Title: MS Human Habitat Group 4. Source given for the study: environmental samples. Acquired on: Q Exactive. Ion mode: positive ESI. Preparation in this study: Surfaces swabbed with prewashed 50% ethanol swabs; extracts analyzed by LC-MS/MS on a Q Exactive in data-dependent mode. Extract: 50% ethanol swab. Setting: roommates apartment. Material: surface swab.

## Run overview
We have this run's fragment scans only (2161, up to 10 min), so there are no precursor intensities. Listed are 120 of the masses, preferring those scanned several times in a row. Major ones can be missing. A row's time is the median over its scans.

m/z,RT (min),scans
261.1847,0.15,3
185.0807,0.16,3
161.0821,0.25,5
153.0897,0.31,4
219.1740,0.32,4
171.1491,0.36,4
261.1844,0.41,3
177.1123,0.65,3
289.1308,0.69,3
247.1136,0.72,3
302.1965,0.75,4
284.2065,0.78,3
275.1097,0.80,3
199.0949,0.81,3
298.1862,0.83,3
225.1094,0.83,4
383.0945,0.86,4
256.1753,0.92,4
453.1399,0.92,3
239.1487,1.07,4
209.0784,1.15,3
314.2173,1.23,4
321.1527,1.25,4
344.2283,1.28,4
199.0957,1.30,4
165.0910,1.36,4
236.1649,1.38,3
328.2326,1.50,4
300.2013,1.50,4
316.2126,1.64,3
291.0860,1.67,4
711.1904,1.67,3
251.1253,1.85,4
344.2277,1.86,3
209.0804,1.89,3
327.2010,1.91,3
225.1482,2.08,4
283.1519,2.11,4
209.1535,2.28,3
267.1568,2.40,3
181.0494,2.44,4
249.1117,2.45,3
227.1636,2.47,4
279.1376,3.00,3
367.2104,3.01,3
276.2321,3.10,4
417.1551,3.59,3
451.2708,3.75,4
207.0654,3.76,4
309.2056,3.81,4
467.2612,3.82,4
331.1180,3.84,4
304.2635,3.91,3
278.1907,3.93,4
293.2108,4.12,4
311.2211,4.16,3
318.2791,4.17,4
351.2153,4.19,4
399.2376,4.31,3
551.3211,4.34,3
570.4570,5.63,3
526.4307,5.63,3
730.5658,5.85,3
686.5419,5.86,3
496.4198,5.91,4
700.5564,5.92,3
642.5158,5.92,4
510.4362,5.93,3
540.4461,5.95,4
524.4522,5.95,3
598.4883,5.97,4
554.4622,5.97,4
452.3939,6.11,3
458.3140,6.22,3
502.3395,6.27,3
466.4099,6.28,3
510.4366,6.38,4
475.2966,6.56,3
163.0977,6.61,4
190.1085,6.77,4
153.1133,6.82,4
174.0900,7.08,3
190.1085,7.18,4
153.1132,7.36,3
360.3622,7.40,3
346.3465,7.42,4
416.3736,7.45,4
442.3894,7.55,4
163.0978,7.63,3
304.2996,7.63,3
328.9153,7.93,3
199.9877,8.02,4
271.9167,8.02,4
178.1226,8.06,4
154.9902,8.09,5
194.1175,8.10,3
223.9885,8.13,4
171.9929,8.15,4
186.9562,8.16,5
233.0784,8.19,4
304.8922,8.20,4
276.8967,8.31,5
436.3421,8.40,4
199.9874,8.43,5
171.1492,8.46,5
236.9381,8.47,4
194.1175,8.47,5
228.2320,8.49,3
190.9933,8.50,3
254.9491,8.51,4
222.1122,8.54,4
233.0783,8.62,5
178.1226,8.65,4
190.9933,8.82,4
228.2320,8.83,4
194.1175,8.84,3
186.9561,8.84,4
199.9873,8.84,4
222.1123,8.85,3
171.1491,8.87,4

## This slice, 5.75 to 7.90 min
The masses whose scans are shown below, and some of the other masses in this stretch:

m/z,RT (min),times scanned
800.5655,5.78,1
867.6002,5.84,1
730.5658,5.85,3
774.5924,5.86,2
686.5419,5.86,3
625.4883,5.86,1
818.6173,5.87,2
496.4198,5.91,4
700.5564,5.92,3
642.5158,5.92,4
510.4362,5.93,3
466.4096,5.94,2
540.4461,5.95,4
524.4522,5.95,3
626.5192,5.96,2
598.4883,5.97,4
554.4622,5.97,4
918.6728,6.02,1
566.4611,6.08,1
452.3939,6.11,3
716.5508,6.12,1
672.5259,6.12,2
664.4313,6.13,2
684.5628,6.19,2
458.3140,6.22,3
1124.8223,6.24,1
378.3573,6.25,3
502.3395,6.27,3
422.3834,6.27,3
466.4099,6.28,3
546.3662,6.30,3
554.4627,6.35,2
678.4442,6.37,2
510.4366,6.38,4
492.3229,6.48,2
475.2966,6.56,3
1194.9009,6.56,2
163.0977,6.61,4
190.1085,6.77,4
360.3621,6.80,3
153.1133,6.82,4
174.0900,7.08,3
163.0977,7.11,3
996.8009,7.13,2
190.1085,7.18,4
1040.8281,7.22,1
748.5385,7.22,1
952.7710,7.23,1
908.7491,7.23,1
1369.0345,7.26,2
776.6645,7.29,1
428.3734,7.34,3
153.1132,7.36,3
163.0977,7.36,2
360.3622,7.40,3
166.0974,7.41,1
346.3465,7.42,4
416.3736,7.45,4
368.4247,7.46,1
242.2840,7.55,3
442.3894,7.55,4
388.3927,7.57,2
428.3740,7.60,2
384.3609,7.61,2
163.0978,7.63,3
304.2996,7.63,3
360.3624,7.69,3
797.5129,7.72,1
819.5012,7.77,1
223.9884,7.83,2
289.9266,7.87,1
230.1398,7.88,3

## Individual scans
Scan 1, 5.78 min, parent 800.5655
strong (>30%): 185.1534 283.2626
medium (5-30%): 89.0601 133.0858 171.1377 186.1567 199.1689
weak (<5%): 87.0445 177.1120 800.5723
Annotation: Low-mass fragments fit 89.0601 C4H9O2+.

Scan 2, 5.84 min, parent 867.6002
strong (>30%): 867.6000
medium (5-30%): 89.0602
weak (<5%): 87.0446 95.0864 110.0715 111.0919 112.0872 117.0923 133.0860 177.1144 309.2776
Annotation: Low-mass fragments fit 112.0872 C5H10N3+, 111.0919 C6H11N2+, 110.0715 C5H8N3+, 89.0602 C4H9O2+, 87.0446 C4H7O2+. Possible markers: 110.0715 (histidine immonium), 89.0602 (polyethylene glycol unit).

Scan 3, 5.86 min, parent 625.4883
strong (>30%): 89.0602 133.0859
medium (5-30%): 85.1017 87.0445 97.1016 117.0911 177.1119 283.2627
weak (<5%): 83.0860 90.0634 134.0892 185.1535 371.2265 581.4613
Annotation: Tentatively CCCCCCCCCCCCCCCOCCOCCOCCOCCOCCOCCOCCOCCOCCO or a related isomer (C33H68O10, [M+H]+). (p = 0.50). Likely class: Organooxygen compounds.
Assigned peaks: 85.1017 C6H13+ | 87.0445 C4H7O2+ | 89.0602 C4H9O2+ | 97.1016 C7H13+ | 117.0911 C6H13O2+ | 177.1119 C8H17O4+ | 283.2627 C18H35O2+ | 371.2265 C16H35O9+
Candidates for C33H68O10 [M+H]+, with the chance of each: CCCCCCCCCCCCCCCOCCOCCOCCOCCOCCOCCOCCOCCOCCO 0.37 | none of these 0.63

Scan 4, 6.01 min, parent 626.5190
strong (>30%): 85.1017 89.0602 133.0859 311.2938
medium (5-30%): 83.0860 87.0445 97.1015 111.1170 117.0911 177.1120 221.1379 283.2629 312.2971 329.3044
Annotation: Likely formula C33H68O9 ([M+NH4]+, ion C33H72NO9+). (p = 0.92). Likely class: Organooxygen compounds. A better scan would help confirm this.
Assigned peaks: 83.0860 C6H11+ | 85.1017 C6H13+ | 87.0445 C4H7O2+ | 97.1015 C7H13+ | 111.1170 C8H15+ | 117.0911 C6H13O2+ | 283.2629 C18H35O2+ | 311.2938 C20H39O2+ | 329.3044 C20H41O3+

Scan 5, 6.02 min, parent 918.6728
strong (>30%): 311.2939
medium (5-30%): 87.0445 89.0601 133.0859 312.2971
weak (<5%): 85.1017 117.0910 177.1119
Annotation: [M+NH4]+ of C46H92O16; probably CCCCCCCCCCCCCCCCCC(=O)OCCOCCOCCOCCOCCOCCOCCOCCOCCOCCOCCOCCOCCOCCO or a near isomer. (p = 0.70). Likely class: Fatty Acyls.
Assigned peaks: 87.0445 C4H7O2+ | 89.0601 C4H9O2+ | 177.1119 C8H17O4+ | 311.2939 C20H39O2+

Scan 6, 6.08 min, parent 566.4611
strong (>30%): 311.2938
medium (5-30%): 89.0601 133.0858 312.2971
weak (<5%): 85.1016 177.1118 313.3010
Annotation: [M+NH4]+ of C30H60O8; probably CCCCCCCCCCCCCCCCCC(=O)OCCOCCOCCOCCOCCOCCO or a near isomer. (p = 0.71). Likely class: Fatty Acyls.
Assigned peaks: 311.2938 C20H39O2+

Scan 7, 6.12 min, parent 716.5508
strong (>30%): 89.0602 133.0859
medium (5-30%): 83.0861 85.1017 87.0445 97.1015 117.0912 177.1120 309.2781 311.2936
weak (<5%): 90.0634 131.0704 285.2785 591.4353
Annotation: Likely formula C36H74O12 ([M+NH4]+, ion C36H78NO12+). (p = 0.75).
Assigned peaks: 83.0861 C6H11+ | 85.1017 C6H13+ | 87.0445 C4H7O2+ | 89.0602 C4H9O2+ | 97.1015 C7H13+ | 117.0912 C6H13O2+ | 177.1120 C8H17O4+ | 309.2781 C20H37O2+ | 311.2936 C20H39O2+
Candidates for C36H74O12 [M+NH4]+, with the chance of each: CCCCCCCCCCCCCCOCCOCCOCCOCCOCCOCCOCCOCCOCCOCCOCCO 0.14 | none of these 0.86

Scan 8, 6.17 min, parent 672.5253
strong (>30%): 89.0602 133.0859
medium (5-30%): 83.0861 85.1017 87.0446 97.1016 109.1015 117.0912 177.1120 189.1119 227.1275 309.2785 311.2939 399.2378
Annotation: Likely formula C34H70O11 ([M+NH4]+, ion C34H74NO11+). (p = 0.75). Likely class: Organooxygen compounds.
Assigned peaks: 83.0861 C6H11+ | 85.1017 C6H13+ | 87.0446 C4H7O2+ | 89.0602 C4H9O2+ | 97.1016 C7H13+ | 109.1015 C8H13+ | 117.0912 C6H13O2+ | 177.1120 C8H17O4+ | 189.1119 C9H17O4+ | 227.1275 C12H19O4+ | 309.2785 C20H37O2+ | 311.2939 C20H39O2+
Candidates for C34H70O11 [M+NH4]+, with the chance of each: CCCCCCCCCCCCCCOCCOCCOCCOCCOCCOCCOCCOCCOCCOCCO 0.23 | none of these 0.77

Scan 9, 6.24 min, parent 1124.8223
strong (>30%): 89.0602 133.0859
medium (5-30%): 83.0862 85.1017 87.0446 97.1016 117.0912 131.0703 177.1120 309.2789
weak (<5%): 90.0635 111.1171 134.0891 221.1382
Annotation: Tentatively CCCCCCCCCCCCCCCCCCOCCOCCOCCOCCOCCOCCOCCOCCOCCOCCOCCOCCOCCOCCOCCOCCOCCOCCOCCO or a related isomer (C56H114O20, [M+NH4]+). (p = 0.51).
Assigned peaks: 83.0862 C6H11+ | 85.1017 C6H13+ | 87.0446 C4H7O2+ | 89.0602 C4H9O2+ | 97.1016 C7H13+ | 117.0912 C6H13O2+ | 131.0703 C6H11O3+ | 177.1120 C8H17O4+ | 309.2789 C20H37O2+
Candidates for C56H114O20 [M+NH4]+, with the chance of each: CCCCCCCCCCCCCCCCCCOCCOCCOCCOCCOCCOCCOCCOCCOCCOCCOCCOCCOCCOCCOCCOCCOCCOCCOCCO 0.41 | none of these 0.59

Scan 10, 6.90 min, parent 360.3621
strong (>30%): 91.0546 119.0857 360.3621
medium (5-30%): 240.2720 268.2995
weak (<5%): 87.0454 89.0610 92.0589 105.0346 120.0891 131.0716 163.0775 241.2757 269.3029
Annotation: [M]+ of C25H46N: Cetalkonium, CCCCCCCCCCCCCCCC[N+](C)(C)Cc1ccccc1, or an isomer much like it. (p = 0.90). Likely class: Benzene and substituted derivatives. A better scan would help confirm this.
Assigned peaks: 91.0546 C7H7+ | 119.0857 C9H11+ | 268.2995 C18H38N+ (loss of C7H8) | 360.3621 C25H46N+ (precursor)

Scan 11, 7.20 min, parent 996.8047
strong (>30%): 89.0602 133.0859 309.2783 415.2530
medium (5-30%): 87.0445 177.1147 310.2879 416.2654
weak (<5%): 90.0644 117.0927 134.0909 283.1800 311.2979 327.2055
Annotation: Low-mass fragments fit 89.0602 C4H9O2+, 87.0445 C4H7O2+. Possible markers: 89.0602 (polyethylene glycol unit).

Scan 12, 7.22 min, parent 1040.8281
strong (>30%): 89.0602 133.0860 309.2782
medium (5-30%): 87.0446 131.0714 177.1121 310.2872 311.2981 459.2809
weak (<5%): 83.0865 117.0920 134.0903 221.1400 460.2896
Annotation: Low-mass fragments fit 89.0602 C4H9O2+, 87.0446 C4H7O2+. Possible markers: 89.0602 (polyethylene glycol unit).

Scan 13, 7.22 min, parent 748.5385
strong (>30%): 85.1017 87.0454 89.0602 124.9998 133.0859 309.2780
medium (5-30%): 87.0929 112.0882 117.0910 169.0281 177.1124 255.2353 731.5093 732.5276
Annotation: Low-mass fragments fit 117.0910 C6H13O2+, 89.0602 C4H9O2+, 85.1017 C6H13+. Possible markers: 89.0602 (polyethylene glycol unit).

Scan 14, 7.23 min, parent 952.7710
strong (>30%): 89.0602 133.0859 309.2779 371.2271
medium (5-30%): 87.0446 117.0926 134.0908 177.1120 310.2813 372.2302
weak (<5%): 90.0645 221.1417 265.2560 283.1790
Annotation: Low-mass fragments fit 89.0602 C4H9O2+, 87.0446 C4H7O2+. Possible markers: 89.0602 (polyethylene glycol unit).

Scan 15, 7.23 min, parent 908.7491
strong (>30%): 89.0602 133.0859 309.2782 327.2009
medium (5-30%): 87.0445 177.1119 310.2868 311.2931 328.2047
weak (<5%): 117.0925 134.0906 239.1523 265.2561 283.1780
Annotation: Low-mass fragments fit 89.0602 C4H9O2+, 87.0445 C4H7O2+. Possible markers: 89.0602 (polyethylene glycol unit).

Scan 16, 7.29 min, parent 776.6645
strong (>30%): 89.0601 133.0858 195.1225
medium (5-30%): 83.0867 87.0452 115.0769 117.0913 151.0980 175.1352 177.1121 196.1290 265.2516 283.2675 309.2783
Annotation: Low-mass fragments fit 151.0980 C7H11N4+, 117.0913 C6H13O2+, 89.0601 C4H9O2+. Possible markers: 89.0601 (polyethylene glycol unit).

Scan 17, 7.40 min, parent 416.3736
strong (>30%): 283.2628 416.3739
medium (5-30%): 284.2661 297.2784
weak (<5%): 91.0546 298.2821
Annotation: Ion formula probably C24H50NO4+. (p = 0.71).
Assigned peaks: 283.2628 C18H35O2+ | 297.2784 C19H37O2+ | 416.3739 C24H50NO4+ (precursor)

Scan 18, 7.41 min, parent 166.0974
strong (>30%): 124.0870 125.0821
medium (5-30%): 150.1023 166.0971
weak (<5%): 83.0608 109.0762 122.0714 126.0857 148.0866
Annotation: Ion formula probably C8H12N3O+. The call may need more than this one scan.

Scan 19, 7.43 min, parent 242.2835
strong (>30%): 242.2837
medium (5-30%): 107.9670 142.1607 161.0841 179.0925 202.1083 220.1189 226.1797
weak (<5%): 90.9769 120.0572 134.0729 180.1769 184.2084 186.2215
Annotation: Ion formula probably C16H36N+.

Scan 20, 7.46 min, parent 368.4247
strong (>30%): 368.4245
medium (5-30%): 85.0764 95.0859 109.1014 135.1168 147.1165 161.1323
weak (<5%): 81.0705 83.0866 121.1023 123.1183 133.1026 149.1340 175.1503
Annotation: Low-mass fragments fit 161.1323 C12H17+, 147.1165 C11H15+, 135.1168 C10H15+, 109.1014 C8H13+, 95.0859 C7H11+, 85.0764 C4H9N2+, 81.0705 C6H9+.

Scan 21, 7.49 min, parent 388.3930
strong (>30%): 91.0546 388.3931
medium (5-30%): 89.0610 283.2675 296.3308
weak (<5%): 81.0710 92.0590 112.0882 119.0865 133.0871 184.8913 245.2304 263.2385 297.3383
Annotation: [M]+ of C27H50N; probably N-Benzyldimethylstearyl ammonium, CCCCCCCCCCCCCCCCCC[N+](C)(C)Cc1ccccc1 or a near isomer. (p = 0.89). Likely class: Benzene and substituted derivatives. A better scan would help confirm this.
Assigned peaks: 91.0546 C7H7+ | 296.3308 C20H42N+ (loss of C7H8) | 388.3931 C27H50N+ (precursor)

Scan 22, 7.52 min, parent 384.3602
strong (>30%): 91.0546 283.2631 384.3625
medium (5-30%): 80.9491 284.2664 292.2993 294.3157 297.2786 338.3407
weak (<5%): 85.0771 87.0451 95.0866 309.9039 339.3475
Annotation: Likely formula C27H46N ([M]+, ion C27H46N+). (p = 0.75).
Assigned peaks: 91.0546 C7H7+ | 95.0866 C7H11+ | 292.2993 C20H38N+ (loss of C7H8) | 294.3157 C20H40N+ (loss of C7H6) | 384.3625 C27H46N+ (precursor)
Candidates for C27H46N [M]+, with the chance of each: CCCCCC=CCC=CCCCCCCCC[N+](C)(C)Cc1ccccc1 (in silico) 0.14 | none of these 0.86

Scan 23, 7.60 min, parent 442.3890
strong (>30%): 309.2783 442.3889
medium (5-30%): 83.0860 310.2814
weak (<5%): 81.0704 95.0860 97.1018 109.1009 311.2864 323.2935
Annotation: Ranked ion formulas (unconfirmed): C26H52NO4+ 0.87. If C26H52NO4+: assigned product ions: 309.2783 C20H37O2+, 97.1018 C7H13+, 95.0860 C7H11+, 83.0860 C6H11+.

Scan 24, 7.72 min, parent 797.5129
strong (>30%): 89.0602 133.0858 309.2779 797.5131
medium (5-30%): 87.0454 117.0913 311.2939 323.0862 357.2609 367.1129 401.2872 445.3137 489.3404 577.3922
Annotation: Low-mass fragments fit 117.0913 C6H13O2+, 89.0602 C4H9O2+. Possible markers: 89.0602 (polyethylene glycol unit).

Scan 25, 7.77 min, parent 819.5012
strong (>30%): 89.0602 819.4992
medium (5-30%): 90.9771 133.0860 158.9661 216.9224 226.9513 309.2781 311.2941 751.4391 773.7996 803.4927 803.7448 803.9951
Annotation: Mass differences fit C5H8 to 751.4391. Low-mass fragments fit 89.0602 C4H9O2+. Possible markers: 89.0602 (polyethylene glycol unit).

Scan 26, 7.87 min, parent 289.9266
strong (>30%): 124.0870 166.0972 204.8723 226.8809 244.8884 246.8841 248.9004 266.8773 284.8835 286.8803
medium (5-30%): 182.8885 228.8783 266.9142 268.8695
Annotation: Likely inorganic or metal-containing ion. (p = 0.80)

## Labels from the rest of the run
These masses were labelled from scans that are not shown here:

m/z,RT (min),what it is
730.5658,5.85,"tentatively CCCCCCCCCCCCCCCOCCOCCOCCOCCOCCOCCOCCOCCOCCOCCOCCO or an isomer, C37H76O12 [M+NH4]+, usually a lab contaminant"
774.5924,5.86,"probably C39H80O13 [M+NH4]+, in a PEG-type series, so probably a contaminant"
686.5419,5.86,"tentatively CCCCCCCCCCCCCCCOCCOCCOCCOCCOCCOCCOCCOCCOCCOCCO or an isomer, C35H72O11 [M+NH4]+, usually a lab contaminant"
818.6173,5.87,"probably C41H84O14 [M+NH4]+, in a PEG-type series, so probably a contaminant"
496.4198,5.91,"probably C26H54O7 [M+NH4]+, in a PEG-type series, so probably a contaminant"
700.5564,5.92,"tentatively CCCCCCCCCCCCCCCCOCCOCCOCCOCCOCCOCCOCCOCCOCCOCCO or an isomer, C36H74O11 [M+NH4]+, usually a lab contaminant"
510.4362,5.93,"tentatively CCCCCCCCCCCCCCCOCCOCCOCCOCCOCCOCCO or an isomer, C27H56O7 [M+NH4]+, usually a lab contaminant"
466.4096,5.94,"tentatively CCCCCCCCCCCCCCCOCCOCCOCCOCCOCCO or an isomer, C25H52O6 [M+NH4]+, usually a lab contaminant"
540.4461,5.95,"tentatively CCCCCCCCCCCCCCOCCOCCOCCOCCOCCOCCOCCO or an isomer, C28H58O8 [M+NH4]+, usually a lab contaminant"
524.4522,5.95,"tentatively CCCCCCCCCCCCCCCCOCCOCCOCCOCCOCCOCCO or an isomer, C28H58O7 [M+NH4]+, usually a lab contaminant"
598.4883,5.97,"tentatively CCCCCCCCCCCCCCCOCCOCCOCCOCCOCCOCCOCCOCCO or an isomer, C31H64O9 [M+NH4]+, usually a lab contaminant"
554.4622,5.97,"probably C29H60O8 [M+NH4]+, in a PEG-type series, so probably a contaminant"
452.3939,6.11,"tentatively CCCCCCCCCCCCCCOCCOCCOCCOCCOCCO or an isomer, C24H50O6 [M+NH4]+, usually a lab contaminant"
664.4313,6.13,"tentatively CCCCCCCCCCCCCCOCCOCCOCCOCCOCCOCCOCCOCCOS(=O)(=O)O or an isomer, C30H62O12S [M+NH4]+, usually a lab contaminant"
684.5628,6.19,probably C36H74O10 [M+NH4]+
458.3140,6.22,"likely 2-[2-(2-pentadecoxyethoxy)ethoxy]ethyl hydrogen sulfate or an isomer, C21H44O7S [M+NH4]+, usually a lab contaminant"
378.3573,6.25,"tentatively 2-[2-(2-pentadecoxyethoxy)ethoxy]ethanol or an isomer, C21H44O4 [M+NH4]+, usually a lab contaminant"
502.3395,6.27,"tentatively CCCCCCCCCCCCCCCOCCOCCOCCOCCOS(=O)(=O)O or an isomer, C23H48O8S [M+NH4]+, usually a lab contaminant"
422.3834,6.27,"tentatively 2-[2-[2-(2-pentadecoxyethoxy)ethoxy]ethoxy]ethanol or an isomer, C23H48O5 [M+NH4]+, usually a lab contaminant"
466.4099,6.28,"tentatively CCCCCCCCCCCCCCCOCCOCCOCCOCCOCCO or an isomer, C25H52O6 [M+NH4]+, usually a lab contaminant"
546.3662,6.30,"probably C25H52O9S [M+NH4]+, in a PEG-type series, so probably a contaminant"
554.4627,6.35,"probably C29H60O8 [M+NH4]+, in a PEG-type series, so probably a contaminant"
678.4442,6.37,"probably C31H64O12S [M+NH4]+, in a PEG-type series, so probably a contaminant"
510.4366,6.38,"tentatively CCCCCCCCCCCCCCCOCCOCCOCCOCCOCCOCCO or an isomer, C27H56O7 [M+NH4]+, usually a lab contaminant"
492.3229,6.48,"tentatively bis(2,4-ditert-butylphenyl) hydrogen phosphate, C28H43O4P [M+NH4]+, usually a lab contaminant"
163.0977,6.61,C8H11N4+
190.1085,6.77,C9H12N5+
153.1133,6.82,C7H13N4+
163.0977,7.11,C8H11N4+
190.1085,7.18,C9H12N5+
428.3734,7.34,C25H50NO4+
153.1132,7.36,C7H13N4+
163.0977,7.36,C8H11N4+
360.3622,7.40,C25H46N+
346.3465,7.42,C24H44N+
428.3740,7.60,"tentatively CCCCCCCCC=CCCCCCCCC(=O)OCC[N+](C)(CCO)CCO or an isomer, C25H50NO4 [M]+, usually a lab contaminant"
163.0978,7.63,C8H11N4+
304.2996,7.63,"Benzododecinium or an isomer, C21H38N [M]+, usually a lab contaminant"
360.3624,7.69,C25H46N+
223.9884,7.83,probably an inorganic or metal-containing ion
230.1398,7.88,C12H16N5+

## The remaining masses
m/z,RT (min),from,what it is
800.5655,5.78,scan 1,unknown
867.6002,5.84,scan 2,unknown
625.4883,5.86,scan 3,"tentatively CCCCCCCCCCCCCCCOCCOCCOCCOCCOCCOCCOCCOCCOCCO or an isomer, C33H68O10 [M+H]+, usually a lab contaminant"
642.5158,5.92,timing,"probably [M+NH4]+ of the molecule that gives 625.4883 (tentatively CCCCCCCCCCCCCCCOCCOCCOCCOCCOCCOCCOCCOCCOCCO or an isomer), usually a lab contaminant"
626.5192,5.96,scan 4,probably C33H68O9 [M+NH4]+
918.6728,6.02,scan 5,"likely CCCCCCCCCCCCCCCCCC(=O)OCCOCCOCCOCCOCCOCCOCCOCCOCCOCCOCCOCCOCCOCCO or an isomer, C46H92O16 [M+NH4]+, usually a lab contaminant"
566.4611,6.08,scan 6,"likely CCCCCCCCCCCCCCCCCC(=O)OCCOCCOCCOCCOCCOCCO or an isomer, C30H60O8 [M+NH4]+, usually a lab contaminant"
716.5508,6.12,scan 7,"probably C36H74O12 [M+NH4]+, in a PEG-type series, so probably a contaminant"
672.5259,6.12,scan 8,"probably C34H70O11 [M+NH4]+, in a PEG-type series, so probably a contaminant"
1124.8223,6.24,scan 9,"tentatively CCCCCCCCCCCCCCCCCCOCCOCCOCCOCCOCCOCCOCCOCCOCCOCCOCCOCCOCCOCCOCCOCCOCCOCCOCCO or an isomer, C56H114O20 [M+NH4]+, usually a lab contaminant"
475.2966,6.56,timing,"probably [M+H]+ of the molecule that gives 492.3229 (C28H43O4P), usually a lab contaminant"
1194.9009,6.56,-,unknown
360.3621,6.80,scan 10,"likely Cetalkonium or an isomer, C25H46N [M]+, usually a lab contaminant"
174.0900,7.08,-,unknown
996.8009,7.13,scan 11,unknown
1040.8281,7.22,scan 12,unknown
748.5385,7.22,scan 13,unknown
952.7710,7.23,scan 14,unknown
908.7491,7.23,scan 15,unknown
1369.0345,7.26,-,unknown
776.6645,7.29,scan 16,unknown
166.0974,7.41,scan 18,tentatively C8H12N3O+
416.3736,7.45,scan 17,tentatively C24H50NO4+
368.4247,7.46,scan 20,unknown
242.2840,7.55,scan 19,tentatively C16H36N+
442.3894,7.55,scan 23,unknown
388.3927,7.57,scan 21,"likely N-Benzyldimethylstearyl ammonium or an isomer, C27H50N [M]+, usually a lab contaminant"
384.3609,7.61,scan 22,probably C27H46N [M]+
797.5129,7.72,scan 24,unknown
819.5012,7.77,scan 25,unknown
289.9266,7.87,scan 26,probably an inorganic or metal-containing ion

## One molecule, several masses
- At 5.86 min, 2 masses probably come from one molecule, tentatively CCCCCCCCCCCCCCCOCCOCCOCCOCCOCCOCCOCCOCCOCCO or an isomer (C33H68O10), usually a lab contaminant: 625.4883 [M+H]+ and 642.5158 [M+NH4]+.
- At 6.48 min, 2 masses probably come from one molecule, tentatively bis(2,4-ditert-butylphenyl) hydrogen phosphate (C28H43O4P), usually a lab contaminant: 492.3229 [M+NH4]+ and 475.2966 [M+H]+.